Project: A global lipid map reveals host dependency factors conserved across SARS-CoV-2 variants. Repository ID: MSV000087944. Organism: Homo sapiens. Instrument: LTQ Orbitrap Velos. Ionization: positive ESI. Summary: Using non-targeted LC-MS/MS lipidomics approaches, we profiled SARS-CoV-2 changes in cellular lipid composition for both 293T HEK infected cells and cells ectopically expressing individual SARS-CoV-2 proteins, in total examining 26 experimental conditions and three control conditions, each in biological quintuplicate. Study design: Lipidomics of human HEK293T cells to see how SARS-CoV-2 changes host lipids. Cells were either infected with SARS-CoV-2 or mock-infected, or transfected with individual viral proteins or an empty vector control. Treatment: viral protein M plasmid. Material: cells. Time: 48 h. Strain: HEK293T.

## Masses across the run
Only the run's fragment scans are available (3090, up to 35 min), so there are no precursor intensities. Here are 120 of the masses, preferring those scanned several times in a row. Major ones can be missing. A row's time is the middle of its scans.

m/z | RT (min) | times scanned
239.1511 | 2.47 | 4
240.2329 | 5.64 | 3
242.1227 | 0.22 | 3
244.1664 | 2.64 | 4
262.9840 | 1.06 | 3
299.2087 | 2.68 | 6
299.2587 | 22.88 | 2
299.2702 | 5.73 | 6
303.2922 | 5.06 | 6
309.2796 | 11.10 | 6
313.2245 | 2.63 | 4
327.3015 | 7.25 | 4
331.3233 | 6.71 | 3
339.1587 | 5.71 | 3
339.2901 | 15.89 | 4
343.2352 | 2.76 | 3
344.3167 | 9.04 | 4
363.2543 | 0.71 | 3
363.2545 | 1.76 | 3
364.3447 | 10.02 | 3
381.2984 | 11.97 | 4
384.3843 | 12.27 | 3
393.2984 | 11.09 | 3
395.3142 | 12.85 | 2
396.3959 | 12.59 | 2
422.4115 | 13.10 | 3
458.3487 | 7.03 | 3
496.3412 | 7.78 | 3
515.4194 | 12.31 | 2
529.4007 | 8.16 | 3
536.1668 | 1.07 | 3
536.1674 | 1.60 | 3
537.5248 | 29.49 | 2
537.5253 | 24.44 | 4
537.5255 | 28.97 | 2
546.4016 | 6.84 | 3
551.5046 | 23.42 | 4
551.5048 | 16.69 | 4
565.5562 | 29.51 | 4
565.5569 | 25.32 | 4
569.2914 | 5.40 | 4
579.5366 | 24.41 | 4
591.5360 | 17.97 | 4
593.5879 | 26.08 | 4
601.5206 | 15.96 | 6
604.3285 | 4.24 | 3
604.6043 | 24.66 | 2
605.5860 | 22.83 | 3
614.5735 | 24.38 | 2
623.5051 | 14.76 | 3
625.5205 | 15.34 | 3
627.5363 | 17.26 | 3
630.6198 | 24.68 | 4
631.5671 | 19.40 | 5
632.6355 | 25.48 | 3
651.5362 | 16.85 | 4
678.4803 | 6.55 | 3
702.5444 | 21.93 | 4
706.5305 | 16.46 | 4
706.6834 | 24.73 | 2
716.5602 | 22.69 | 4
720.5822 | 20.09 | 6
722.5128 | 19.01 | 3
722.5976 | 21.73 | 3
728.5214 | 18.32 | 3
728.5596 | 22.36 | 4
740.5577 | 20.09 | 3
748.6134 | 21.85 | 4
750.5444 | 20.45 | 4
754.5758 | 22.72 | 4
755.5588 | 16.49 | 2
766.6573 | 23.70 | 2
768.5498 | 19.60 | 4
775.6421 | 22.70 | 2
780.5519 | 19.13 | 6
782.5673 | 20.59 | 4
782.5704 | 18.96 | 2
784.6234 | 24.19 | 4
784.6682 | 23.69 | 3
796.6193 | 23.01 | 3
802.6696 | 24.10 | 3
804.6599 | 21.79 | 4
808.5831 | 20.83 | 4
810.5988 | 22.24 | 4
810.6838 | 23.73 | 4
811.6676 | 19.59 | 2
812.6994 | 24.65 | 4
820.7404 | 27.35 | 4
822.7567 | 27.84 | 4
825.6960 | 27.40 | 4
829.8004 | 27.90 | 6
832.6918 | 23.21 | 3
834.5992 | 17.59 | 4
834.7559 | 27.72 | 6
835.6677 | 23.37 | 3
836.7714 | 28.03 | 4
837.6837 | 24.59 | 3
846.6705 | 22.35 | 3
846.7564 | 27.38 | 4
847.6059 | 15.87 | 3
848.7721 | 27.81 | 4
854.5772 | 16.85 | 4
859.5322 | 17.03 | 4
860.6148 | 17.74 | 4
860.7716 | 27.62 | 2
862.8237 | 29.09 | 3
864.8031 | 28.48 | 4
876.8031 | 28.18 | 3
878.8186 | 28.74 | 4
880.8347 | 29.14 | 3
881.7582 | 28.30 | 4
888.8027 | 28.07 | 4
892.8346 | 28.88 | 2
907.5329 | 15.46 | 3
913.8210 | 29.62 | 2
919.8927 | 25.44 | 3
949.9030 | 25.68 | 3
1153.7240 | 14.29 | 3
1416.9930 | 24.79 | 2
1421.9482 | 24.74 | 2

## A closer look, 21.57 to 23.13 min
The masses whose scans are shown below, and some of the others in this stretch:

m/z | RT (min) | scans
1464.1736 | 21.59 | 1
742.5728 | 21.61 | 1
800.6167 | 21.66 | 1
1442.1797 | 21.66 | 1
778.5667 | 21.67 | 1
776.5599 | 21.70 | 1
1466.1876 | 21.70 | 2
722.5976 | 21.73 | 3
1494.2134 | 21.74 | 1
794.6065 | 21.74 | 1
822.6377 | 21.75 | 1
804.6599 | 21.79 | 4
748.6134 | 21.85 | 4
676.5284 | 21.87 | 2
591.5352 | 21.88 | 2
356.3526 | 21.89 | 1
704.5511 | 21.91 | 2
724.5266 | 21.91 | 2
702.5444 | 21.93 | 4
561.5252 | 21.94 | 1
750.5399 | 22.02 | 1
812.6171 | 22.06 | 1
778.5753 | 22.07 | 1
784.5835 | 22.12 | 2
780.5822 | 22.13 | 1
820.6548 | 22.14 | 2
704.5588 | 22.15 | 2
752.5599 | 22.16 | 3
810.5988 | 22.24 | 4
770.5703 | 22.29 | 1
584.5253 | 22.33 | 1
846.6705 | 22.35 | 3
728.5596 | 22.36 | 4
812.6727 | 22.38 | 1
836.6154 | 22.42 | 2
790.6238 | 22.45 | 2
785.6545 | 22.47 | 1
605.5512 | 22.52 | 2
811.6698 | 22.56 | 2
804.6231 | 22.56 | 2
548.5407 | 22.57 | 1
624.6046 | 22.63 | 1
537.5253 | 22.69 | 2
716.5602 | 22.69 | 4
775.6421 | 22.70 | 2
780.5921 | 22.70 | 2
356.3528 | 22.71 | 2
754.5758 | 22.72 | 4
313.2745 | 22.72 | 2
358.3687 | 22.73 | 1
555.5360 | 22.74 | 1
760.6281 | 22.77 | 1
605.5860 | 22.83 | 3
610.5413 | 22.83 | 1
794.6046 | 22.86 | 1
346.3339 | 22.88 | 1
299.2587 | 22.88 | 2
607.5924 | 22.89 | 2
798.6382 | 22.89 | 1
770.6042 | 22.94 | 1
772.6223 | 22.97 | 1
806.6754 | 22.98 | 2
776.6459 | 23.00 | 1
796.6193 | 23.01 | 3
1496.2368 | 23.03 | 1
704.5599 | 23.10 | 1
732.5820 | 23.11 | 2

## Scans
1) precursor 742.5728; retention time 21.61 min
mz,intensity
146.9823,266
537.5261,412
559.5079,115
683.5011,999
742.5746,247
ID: Tentative composition C40H82NNaO7P+. Confidence 0.71. Class: Glycerophospholipids.
Peaks:
146.9823 C2H5NaO4P+
537.5261 C35H69O3+
683.5011 C37H73NaO7P+ loss of C3H9N
742.5746 precursor

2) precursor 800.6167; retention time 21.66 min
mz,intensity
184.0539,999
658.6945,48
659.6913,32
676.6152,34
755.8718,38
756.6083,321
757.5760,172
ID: Tentative composition C45H87NO8P+. A better scan would help confirm this.

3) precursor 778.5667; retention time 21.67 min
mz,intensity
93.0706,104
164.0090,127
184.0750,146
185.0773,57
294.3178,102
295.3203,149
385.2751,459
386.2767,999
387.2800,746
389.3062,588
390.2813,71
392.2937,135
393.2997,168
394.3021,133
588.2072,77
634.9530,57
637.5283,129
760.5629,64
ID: Tentative composition C45H79NO7P+. What was isolated is the M+2 isotope of that ion.

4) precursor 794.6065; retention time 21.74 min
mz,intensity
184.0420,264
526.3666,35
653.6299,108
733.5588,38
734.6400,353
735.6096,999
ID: Tentative composition C46H85NO7P+. A better scan would help confirm this. Confidence 0.84.
Peaks:
735.6096 C45H84O5P+ loss of CHNO2

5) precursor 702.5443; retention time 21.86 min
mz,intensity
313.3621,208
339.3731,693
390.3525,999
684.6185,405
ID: The ion is C39H77NO7P+. A better scan would help confirm this. Much of the strong signal is not assigned to this ion.

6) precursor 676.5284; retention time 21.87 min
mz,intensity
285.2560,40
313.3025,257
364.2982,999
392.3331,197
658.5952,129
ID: Probably PE O-32:1, C37H74NO7P, as [M+H]+. A better scan would help confirm this. Confidence 0.75.
Peaks:
364.2982 C19H43NO3P+

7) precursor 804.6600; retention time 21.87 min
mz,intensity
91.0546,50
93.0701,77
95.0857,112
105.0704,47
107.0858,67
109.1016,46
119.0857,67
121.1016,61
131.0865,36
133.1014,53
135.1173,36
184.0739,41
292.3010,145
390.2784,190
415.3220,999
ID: By mass alone: 133.1014 C10H13+, 121.1016 C9H13+, 119.0857 C9H11+, 107.0858 C8H11+, 95.0857 C7H11+, 93.0701 C7H9+, 91.0546 C7H7+. No formula scored well. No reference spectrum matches.

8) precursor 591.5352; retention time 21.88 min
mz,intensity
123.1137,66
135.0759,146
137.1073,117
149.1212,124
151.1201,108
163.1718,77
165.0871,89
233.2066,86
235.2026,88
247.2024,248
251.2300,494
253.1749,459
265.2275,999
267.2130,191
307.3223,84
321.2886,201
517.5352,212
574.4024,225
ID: Tentative composition C38H71O4+. A better scan would help confirm this. Much of the strong signal is not assigned to this ion.

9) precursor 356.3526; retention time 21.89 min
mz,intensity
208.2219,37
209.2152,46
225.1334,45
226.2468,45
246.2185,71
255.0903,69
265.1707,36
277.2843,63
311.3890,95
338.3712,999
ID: The ion is C22H46NO2+.

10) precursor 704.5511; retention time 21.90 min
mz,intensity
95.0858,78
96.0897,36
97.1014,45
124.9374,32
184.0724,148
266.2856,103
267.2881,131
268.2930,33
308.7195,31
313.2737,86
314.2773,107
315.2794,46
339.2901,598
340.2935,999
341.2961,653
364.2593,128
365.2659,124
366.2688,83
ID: Tentative composition C39H77NO7P+. What was isolated is the M+2 isotope of that ion.

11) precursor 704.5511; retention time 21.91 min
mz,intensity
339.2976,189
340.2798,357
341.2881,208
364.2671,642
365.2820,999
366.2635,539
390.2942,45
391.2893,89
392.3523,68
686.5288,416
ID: Tentative composition C39H77NO7P+. What was isolated is the M+2 isotope of that ion. Confidence 0.66.

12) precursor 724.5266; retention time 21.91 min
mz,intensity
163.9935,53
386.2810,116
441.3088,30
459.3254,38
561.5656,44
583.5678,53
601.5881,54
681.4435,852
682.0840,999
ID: The ion is C39H76NNaO7P+. A better scan would help confirm this. Much of the strong signal is not assigned to this ion.

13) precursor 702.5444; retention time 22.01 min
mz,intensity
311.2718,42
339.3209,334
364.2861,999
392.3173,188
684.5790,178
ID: The ion is C39H77NO7P+. Confidence 0.94. Class: Glycerophospholipids. A better scan would help confirm this.
Peaks:
364.2861 C22H38NO3+
392.3173 C24H42NO3+

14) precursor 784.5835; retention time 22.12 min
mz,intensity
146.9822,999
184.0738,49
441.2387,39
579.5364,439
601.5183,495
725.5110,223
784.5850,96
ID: Tentative composition C42H84NNaO8P+. Confidence 0.63. Class: Glycerophospholipids.
Peaks:
146.9822 C2H5NaO4P+
725.5110 C39H75NaO8P+ loss of C3H9N
784.5850 precursor

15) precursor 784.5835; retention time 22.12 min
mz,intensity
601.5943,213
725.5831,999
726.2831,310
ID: Tentatively the lipid PC 34:0 (C42H84NO8P, [M+Na]+). A better scan would help confirm this. Confidence 0.62.
Peaks:
601.5943 C41H77O2+
725.5831 C41H83NaO6P+ loss of CHNO2

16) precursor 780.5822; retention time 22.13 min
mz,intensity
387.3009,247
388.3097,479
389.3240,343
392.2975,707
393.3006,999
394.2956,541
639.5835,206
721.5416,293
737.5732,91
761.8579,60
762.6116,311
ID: Tentative composition C45H81NO7P+. What was isolated is the M+2 isotope of that ion. Confidence 0.63.

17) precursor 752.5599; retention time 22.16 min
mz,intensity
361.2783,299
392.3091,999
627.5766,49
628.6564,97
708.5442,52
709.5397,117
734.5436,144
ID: Tentative composition C43H79NO7P+. Confidence 0.82. Class: Glycerophospholipids.
Peaks:
361.2783 C26H35N+•
709.5397 C41H76NO6P+•

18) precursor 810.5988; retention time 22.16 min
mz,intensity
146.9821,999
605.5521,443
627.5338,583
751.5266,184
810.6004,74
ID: The ion is C44H86NNaO8P+. A better scan would help confirm this. Confidence 0.92.
Peaks:
146.9821 C2H5NaO4P+
751.5266 C41H77NaO8P+ loss of C3H9N
810.6004 precursor

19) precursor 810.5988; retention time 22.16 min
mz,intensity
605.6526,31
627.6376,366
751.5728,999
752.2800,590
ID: The ion is C44H86NNaO8P+. A better scan would help confirm this. Much of the strong signal is not assigned to this ion.

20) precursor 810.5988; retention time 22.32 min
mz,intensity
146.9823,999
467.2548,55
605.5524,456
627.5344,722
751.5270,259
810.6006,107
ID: Tentative composition C44H86NNaO8P+. A better scan would help confirm this. Confidence 0.86.
Peaks:
146.9823 C2H5NaO4P+
467.2548 C23H41NaO6P+
605.5524 C39H73O4+
751.5270 C41H77NaO8P+ loss of C3H9N
810.6006 precursor

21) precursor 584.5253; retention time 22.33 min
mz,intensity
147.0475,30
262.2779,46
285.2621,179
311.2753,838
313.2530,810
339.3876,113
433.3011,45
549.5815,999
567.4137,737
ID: Tentative composition C35H70NO5+. Much of the strong signal is not assigned to this ion.

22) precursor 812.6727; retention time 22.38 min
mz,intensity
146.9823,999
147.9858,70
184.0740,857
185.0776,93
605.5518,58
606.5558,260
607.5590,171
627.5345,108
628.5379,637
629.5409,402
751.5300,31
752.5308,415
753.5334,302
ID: Tentative composition C47H92N2O6P+. What was isolated is the M+1 isotope of that ion.

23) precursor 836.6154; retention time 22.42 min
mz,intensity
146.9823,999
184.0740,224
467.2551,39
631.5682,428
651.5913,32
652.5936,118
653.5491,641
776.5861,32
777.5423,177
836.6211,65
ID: C46H88NNaO8P+; most likely C46H88NO8P as [M+Na]+. No structure assigned. Confidence 0.79. Class: Glycerophospholipids. A better scan would help confirm this.
Peaks:
146.9823 C2H5NaO4P+
631.5682 C41H75O4+
777.5423 C43H79NaO8P+ loss of C3H9N
836.6211 precursor

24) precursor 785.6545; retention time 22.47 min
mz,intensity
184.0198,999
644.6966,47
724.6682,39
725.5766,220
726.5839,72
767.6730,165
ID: Tentative composition C45H90N2O6P+.

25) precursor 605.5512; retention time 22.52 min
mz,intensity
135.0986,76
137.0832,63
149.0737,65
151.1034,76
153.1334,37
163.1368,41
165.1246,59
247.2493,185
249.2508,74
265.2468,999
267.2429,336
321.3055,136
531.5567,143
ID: Tentative composition C39H73O4+. A better scan would help confirm this. Much of the strong signal is not assigned to this ion.

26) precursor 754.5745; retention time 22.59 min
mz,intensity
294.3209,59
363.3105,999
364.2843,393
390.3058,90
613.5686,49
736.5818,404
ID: Tentative composition C43H81NO7P+. A better scan would help confirm this.

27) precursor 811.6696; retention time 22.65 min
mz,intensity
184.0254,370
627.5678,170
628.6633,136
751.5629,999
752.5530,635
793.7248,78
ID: Tentative composition C47H92N2O6P+. A better scan would help confirm this. Much of the strong signal is not assigned to this ion.

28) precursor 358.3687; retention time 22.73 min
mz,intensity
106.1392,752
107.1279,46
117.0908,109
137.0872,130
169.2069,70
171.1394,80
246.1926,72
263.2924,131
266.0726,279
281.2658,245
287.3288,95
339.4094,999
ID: Tentative composition C22H48NO2+.

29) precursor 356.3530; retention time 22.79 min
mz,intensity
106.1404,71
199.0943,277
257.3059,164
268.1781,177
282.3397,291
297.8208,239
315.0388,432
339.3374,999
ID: The ion is C22H46NO2+. Much of the strong signal is not assigned to this ion.

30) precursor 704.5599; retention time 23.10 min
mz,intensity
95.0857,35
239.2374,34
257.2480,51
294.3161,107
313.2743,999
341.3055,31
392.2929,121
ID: PE O-34:1, C39H78NO7P, [M+H]+ (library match). Belongs to ether phosphatidylethanolamine.
Peaks:
95.0857 C7H11+
239.2374 C16H31O+
257.2480 C16H33O2+
294.3161 C20H40N+
313.2743 C19H37O3+
341.3055 C21H41O3+
392.2929 C20H43NO4P+

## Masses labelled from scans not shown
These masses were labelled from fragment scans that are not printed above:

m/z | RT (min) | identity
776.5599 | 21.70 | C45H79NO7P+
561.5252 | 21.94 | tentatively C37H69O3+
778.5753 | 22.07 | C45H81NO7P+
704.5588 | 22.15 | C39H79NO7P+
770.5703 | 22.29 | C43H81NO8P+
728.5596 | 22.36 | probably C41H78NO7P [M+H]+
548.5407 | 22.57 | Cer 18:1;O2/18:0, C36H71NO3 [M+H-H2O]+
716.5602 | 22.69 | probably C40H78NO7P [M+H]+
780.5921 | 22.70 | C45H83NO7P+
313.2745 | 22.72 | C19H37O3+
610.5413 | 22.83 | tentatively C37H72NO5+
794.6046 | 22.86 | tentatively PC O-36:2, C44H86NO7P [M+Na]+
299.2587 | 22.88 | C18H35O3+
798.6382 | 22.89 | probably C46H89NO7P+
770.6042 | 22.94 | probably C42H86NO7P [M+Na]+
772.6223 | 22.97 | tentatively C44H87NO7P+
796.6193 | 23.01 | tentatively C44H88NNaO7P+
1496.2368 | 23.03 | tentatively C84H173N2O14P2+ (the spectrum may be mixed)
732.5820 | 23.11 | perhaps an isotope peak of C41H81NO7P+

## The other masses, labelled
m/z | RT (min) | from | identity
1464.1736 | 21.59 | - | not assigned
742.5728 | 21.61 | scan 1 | tentatively C40H82NNaO7P+
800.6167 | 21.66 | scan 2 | tentatively C45H87NO8P+
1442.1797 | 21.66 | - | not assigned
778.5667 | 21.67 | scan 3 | perhaps an isotope peak of C45H79NO7P+
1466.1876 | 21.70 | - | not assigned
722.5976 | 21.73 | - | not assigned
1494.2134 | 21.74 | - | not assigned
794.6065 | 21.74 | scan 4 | tentatively C46H85NO7P+
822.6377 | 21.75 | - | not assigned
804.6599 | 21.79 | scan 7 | not assigned
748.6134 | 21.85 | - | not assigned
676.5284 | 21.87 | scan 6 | likely PE O-32:1, C37H74NO7P [M+H]+
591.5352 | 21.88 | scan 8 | tentatively C38H71O4+ (the spectrum may be mixed)
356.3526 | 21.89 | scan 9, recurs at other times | probably C22H46NO2+ (perhaps background, or a peak's tail)
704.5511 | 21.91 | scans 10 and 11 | perhaps an isotope peak of C39H77NO7P+
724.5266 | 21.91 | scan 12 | probably C39H76NNaO7P+ (the spectrum may be mixed)
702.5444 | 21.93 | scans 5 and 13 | probably C39H77NO7P+ (the spectrum may be mixed)
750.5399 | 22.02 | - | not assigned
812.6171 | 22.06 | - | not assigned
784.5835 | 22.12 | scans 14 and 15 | tentatively PC 34:0, C42H84NO8P [M+Na]+
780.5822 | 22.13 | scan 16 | perhaps an isotope peak of C45H81NO7P+
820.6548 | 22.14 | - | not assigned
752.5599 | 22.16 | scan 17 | tentatively C43H79NO7P+
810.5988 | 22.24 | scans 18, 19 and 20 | probably C44H86NNaO8P+
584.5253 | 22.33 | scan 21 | tentatively C35H70NO5+ (the spectrum may be mixed)
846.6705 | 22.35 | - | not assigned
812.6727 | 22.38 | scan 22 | perhaps an isotope peak of C47H92N2O6P+
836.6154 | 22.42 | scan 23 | probably C46H88NO8P [M+Na]+
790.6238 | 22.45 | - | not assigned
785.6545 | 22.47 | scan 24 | tentatively C45H90N2O6P+
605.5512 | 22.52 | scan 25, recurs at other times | tentatively C39H73O4+ (the spectrum may be mixed) (perhaps background, or a peak's tail)
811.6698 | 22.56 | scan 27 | tentatively C47H92N2O6P+ (the spectrum may be mixed)
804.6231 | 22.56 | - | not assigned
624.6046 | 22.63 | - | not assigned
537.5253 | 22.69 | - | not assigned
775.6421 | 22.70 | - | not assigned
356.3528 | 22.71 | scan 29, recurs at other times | probably C22H46NO2+ (the spectrum may be mixed) (perhaps background, or a peak's tail)
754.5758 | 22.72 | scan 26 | tentatively C43H81NO7P+
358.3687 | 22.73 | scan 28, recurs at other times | tentatively C22H48NO2+ (perhaps background, or a peak's tail)
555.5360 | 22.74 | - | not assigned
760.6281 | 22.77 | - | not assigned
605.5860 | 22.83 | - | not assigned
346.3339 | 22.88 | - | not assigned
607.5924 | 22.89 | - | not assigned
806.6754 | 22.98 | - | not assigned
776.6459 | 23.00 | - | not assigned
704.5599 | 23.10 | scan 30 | putatively PE O-34:1, C39H78NO7P [M+H]+